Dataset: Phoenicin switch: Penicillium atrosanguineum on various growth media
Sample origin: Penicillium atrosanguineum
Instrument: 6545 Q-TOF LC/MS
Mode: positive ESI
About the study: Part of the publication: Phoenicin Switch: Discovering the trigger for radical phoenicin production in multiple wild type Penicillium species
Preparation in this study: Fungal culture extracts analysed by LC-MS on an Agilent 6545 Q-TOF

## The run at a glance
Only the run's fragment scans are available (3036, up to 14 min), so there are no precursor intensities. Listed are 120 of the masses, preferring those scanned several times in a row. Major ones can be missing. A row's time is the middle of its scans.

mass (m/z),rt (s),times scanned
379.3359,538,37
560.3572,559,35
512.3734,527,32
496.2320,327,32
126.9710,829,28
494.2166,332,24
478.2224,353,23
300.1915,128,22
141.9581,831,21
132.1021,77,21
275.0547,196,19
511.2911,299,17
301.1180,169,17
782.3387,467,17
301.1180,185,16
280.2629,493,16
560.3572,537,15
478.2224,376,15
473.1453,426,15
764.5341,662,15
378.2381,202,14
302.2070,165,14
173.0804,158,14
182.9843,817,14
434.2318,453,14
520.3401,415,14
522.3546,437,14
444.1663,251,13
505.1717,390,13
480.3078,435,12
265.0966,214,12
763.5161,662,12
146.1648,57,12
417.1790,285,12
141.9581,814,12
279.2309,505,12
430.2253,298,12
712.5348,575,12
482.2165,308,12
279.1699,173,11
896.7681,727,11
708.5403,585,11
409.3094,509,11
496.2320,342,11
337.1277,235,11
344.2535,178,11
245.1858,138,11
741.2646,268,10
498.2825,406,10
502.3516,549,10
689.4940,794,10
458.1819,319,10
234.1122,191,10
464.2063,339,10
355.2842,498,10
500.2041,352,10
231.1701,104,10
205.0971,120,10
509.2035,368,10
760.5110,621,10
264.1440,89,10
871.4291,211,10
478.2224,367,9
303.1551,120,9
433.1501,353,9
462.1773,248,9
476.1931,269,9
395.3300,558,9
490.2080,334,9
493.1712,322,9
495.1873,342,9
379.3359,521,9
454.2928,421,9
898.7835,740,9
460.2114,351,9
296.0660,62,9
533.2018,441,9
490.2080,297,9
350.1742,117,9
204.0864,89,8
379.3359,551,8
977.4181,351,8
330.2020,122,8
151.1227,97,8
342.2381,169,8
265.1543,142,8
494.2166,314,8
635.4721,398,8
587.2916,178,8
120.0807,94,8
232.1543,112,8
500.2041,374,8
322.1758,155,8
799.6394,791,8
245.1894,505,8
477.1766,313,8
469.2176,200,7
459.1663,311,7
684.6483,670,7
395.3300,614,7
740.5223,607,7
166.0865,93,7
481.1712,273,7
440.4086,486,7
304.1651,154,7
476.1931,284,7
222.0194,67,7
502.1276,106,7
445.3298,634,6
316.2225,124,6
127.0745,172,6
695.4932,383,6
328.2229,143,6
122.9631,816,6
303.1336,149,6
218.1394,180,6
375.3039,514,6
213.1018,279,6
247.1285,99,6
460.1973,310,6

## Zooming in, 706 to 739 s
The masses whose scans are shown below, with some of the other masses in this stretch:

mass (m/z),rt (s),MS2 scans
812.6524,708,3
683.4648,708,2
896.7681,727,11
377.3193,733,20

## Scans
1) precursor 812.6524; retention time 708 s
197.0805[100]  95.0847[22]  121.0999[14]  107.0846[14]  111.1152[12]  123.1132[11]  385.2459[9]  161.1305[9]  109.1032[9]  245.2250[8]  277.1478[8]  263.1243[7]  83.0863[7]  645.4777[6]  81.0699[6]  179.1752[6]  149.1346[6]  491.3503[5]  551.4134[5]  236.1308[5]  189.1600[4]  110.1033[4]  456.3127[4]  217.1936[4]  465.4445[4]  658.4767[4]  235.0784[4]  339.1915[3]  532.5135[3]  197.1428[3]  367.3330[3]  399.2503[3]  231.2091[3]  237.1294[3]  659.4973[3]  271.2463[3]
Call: Ion formula probably C47H91NO7P+. Likely class: Glycerophospholipids.
Peak formulas, by exact mass: 491.3503 C26H52O6P+; 245.2250 C18H29+; 197.0805 C10H13O4+; 107.0846 C8H11+; 95.0847 C7H11+; 83.0863 C6H11+; 81.0699 C6H9+

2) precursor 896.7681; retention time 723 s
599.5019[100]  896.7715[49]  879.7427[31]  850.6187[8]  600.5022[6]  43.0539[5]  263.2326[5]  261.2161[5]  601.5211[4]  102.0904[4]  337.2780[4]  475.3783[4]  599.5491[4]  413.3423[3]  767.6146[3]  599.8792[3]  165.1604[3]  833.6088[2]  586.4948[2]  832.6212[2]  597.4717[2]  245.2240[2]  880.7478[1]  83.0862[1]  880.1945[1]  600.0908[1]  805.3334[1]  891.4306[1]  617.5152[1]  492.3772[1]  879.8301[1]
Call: triacylglycerol; TG 54:6; C57H98O6; [M+NH4]+.
Peak formulas, by exact mass: 896.7715 C57H102NO6+ (precursor); 879.7427 C57H99O6+ (loss of NH3); 601.5211 C39H69O4+; 599.5019 C39H67O4+; 102.0904 C5H12NO+; 43.0539 C3H7+

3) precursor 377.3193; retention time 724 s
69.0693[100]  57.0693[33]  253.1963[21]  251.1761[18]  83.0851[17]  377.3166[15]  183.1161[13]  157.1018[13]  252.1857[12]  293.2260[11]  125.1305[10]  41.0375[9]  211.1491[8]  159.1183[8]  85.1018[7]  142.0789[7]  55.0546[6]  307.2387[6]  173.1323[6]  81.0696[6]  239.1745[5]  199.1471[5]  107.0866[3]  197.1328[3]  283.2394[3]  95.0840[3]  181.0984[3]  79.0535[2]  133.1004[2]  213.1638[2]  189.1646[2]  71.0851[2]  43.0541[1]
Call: Composition C28H41+; not identified further. Likely class: Steroids and steroid derivatives.
Peak formulas, by exact mass: 377.3166 C28H41+ (precursor); 293.2260 C22H29+ (loss of C6H12); 199.1471 C15H19+ (loss of C13H22); 183.1161 C14H15+ (loss of C14H26); 173.1323 C13H17+; 157.1018 C12H13+; 85.1018 C6H13+; 83.0851 C6H11+; 81.0696 C6H9+; 69.0693 C5H9+; 57.0693 C4H9+; 55.0546 C4H7+; 41.0375 C3H5+

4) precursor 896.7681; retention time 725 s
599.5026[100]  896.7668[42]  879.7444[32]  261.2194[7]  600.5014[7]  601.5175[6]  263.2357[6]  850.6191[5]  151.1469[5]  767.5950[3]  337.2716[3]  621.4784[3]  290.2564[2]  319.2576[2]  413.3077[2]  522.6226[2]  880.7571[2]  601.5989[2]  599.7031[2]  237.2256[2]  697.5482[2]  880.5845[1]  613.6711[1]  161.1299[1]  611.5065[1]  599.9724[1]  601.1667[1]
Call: [M+NH4]+ of TG 54:6, C57H98O6 (rule-based lipid annotation).
Peak formulas, by exact mass: 896.7668 C57H102NO6+ (precursor); 879.7444 C57H99O6+ (loss of NH3); 601.5175 C39H69O4+; 599.5026 C39H67O4+; 263.2357 C18H31O+

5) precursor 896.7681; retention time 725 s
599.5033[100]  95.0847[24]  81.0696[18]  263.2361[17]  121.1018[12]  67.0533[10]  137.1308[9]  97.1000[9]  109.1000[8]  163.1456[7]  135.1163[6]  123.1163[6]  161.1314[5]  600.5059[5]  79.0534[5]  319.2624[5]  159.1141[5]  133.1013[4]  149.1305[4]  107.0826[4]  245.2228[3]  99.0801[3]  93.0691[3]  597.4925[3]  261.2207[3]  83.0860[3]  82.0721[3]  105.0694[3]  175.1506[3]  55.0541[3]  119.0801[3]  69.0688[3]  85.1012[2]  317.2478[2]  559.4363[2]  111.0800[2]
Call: [M+NH4]+ of TG 54:6, C57H98O6 (rule-based lipid annotation).
Peak formulas, by exact mass: 599.5033 C39H67O4+; 319.2624 C21H35O2+; 263.2361 C18H31O+; 161.1314 C12H17+; 135.1163 C10H15+; 133.1013 C10H13+; 123.1163 C9H15+; 121.1018 C9H13+; 95.0847 C7H11+; 81.0696 C6H9+; 79.0534 C6H7+; 67.0533 C5H7+

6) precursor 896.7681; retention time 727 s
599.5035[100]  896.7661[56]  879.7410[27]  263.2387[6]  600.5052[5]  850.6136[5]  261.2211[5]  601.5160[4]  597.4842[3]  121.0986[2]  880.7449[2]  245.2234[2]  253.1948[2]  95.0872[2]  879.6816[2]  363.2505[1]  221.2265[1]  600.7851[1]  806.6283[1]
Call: Lipid: TG 54:6 (C57H98O6, [M+NH4]+).
Peak formulas, by exact mass: 896.7661 C57H102NO6+ (precursor); 879.7410 C57H99O6+ (loss of NH3); 599.5035 C39H67O4+; 261.2211 C18H29O+

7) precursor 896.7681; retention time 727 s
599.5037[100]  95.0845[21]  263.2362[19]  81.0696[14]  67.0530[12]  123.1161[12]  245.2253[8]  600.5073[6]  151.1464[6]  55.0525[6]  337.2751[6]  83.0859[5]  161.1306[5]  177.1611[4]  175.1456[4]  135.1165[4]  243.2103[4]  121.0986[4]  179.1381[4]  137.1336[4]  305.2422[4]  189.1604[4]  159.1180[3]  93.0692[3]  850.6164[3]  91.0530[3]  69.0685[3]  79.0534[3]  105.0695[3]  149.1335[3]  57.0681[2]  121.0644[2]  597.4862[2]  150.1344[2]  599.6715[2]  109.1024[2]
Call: Level 3: TG 54:6 | C57H98O6 | [M+NH4]+.
Peak formulas, by exact mass: 599.5037 C39H67O4+; 263.2362 C18H31O+; 245.2253 C18H29+; 123.1161 C9H15+; 95.0845 C7H11+; 83.0859 C6H11+; 81.0696 C6H9+

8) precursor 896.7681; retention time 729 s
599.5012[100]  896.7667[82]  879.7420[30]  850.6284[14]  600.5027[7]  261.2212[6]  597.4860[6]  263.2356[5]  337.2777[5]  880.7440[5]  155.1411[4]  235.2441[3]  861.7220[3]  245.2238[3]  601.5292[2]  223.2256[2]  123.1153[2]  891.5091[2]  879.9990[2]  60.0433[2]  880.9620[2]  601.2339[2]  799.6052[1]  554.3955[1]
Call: Lipid: TG 54:6 (C57H98O6, [M+NH4]+).
Peak formulas, by exact mass: 896.7667 C57H102NO6+ (precursor); 879.7420 C57H99O6+ (loss of NH3); 599.5012 C39H67O4+; 597.4860 C39H65O4+; 263.2356 C18H31O+; 261.2212 C18H29O+

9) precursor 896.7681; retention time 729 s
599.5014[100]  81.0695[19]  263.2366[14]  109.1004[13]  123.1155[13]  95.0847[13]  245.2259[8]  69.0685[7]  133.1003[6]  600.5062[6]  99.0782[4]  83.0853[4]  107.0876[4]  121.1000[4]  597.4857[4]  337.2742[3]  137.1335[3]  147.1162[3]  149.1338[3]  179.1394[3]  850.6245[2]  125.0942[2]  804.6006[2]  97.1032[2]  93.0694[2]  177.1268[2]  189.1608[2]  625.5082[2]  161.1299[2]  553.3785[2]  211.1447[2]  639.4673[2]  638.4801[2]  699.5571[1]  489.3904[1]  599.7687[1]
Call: triacylglycerol; TG 54:6; C57H98O6; [M+NH4]+. Sum composition; the individual chains are not resolved.
Peak formulas, by exact mass: 599.5014 C39H67O4+; 263.2366 C18H31O+; 245.2259 C18H29+; 133.1003 C10H13+; 109.1004 C8H13+; 95.0847 C7H11+; 81.0695 C6H9+

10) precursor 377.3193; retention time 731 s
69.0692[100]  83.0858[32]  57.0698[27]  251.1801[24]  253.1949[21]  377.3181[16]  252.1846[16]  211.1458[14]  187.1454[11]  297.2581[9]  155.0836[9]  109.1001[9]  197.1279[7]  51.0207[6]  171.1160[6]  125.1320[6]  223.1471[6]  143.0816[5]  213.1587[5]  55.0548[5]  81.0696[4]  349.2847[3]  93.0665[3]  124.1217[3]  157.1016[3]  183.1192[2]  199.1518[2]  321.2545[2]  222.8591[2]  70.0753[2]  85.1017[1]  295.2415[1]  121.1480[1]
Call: Composition C28H41+; not identified further.
Peak formulas, by exact mass: 377.3181 C28H41+ (precursor); 297.2581 C22H33+ (loss of C6H8); 253.1949 C19H25+ (loss of C9H16); 251.1801 C19H23+ (loss of C9H18); 223.1471 C17H19+ (loss of C11H22); 171.1160 C13H15+; 125.1320 C9H17+; 109.1001 C8H13+; 83.0858 C6H11+; 81.0696 C6H9+; 69.0692 C5H9+; 57.0698 C4H9+; 55.0548 C4H7+

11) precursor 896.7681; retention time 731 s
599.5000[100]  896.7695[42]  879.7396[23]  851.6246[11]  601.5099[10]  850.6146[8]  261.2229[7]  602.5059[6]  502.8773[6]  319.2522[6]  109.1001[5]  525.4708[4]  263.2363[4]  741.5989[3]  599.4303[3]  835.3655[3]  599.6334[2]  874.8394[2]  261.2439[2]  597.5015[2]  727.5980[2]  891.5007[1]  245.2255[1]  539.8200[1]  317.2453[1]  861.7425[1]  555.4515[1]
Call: Lipid: TG 54:6 (C57H98O6, [M+NH4]+).
Peak formulas, by exact mass: 896.7695 C57H102NO6+ (precursor); 879.7396 C57H99O6+ (loss of NH3); 599.5000 C39H67O4+; 109.1001 C8H13+

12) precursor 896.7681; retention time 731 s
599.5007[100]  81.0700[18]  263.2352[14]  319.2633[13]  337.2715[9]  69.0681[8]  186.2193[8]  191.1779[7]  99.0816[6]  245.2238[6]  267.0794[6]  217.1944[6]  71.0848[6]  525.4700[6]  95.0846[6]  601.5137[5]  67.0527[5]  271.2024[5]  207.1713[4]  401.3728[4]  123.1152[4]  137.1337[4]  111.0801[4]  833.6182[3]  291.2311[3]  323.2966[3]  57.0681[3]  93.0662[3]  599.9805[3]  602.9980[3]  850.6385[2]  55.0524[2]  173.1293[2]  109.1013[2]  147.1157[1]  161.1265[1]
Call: Level 3: TG 54:6 | C57H98O6 | [M+NH4]+.
Peak formulas, by exact mass: 599.5007 C39H67O4+; 319.2633 C21H35O2+; 217.1944 C16H25+; 95.0846 C7H11+; 81.0700 C6H9+; 71.0848 C5H11+

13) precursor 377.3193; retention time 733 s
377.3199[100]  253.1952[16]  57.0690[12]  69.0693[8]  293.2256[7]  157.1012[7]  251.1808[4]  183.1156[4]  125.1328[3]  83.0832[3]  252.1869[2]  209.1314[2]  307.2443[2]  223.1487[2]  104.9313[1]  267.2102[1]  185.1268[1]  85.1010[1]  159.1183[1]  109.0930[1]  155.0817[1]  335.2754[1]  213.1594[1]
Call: Composition C28H41+; not identified further.
Peak formulas, by exact mass: 377.3199 C28H41+ (precursor); 293.2256 C22H29+ (loss of C6H12); 267.2102 C20H27+ (loss of C8H14); 253.1952 C19H25+ (loss of C9H16); 252.1869 C19H24+•; 223.1487 C17H19+ (loss of C11H22); 209.1314 C16H17+ (loss of C12H24); 157.1012 C12H13+; 125.1328 C9H17+; 85.1010 C6H13+; 69.0693 C5H9+; 57.0690 C4H9+
Possible structures for C28H44O2 [M+H-2H2O]+ (probability): CC(C)C(C)C=CC(C)C1CC=C2C3=C(CCC21C)C1(C)CCC(O)CC1(O)CC3 (in silico) (0.06); 5,6-Epoxyergosterol, CC(C)C(C)C=CC(C)C1CCC2C3=CC4OC45CC(O)CCC5(C)C3CCC21C (0.05); CC1=C(C=CC2=CCCC3(C)C2CCC3C(C)C=CC(C)C(C)C)CC(O)CC1O (0.05); something else (0.84)

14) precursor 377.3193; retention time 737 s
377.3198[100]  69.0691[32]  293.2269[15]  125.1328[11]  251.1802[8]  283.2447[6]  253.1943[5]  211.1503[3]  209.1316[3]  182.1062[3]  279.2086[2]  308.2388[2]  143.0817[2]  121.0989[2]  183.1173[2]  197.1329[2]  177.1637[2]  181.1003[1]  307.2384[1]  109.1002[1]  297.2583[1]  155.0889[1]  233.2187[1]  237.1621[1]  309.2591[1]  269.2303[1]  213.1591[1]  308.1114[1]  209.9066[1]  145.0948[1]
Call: Composition C28H41+; not identified further. Likely class: Steroids and steroid derivatives.
Peak formulas, by exact mass: 377.3198 C28H41+ (precursor); 293.2269 C22H29+ (loss of C6H12); 253.1943 C19H25+ (loss of C9H16); 251.1802 C19H23+ (loss of C9H18); 209.1316 C16H17+ (loss of C12H24); 197.1329 C15H17+ (loss of C13H24); 183.1173 C14H15+ (loss of C14H26); 181.1003 C14H13+ (loss of C14H28); 177.1637 C13H21+; 125.1328 C9H17+; 69.0691 C5H9+

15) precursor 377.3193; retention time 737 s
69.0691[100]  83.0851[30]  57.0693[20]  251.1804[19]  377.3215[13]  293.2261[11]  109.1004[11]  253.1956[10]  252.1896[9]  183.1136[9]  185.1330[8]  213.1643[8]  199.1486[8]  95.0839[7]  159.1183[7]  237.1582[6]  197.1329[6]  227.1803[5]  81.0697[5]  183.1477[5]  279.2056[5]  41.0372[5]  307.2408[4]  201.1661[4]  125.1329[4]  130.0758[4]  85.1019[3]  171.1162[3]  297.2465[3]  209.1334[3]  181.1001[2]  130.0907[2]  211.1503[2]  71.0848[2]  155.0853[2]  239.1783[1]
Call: Composition C28H41+; not identified further.
Peak formulas, by exact mass: 377.3215 C28H41+ (precursor); 307.2408 C23H31+ (loss of C5H10); 293.2261 C22H29+ (loss of C6H12); 253.1956 C19H25+ (loss of C9H16); 227.1803 C17H23+ (loss of C11H18); 213.1643 C16H21+ (loss of C12H20); 199.1486 C15H19+ (loss of C13H22); 197.1329 C15H17+ (loss of C13H24); 185.1330 C14H17+ (loss of C14H24); 109.1004 C8H13+; 83.0851 C6H11+; 81.0697 C6H9+; 69.0691 C5H9+; 57.0693 C4H9+

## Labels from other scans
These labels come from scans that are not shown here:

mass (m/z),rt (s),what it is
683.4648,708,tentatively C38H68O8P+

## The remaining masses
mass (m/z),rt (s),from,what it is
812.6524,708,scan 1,tentatively C47H91NO7P+
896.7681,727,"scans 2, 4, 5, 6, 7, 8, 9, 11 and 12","TG 54:6, C57H98O6 [M+NH4]+"
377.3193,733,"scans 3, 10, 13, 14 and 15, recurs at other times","C28H41+ (perhaps background, or a peak's tail)"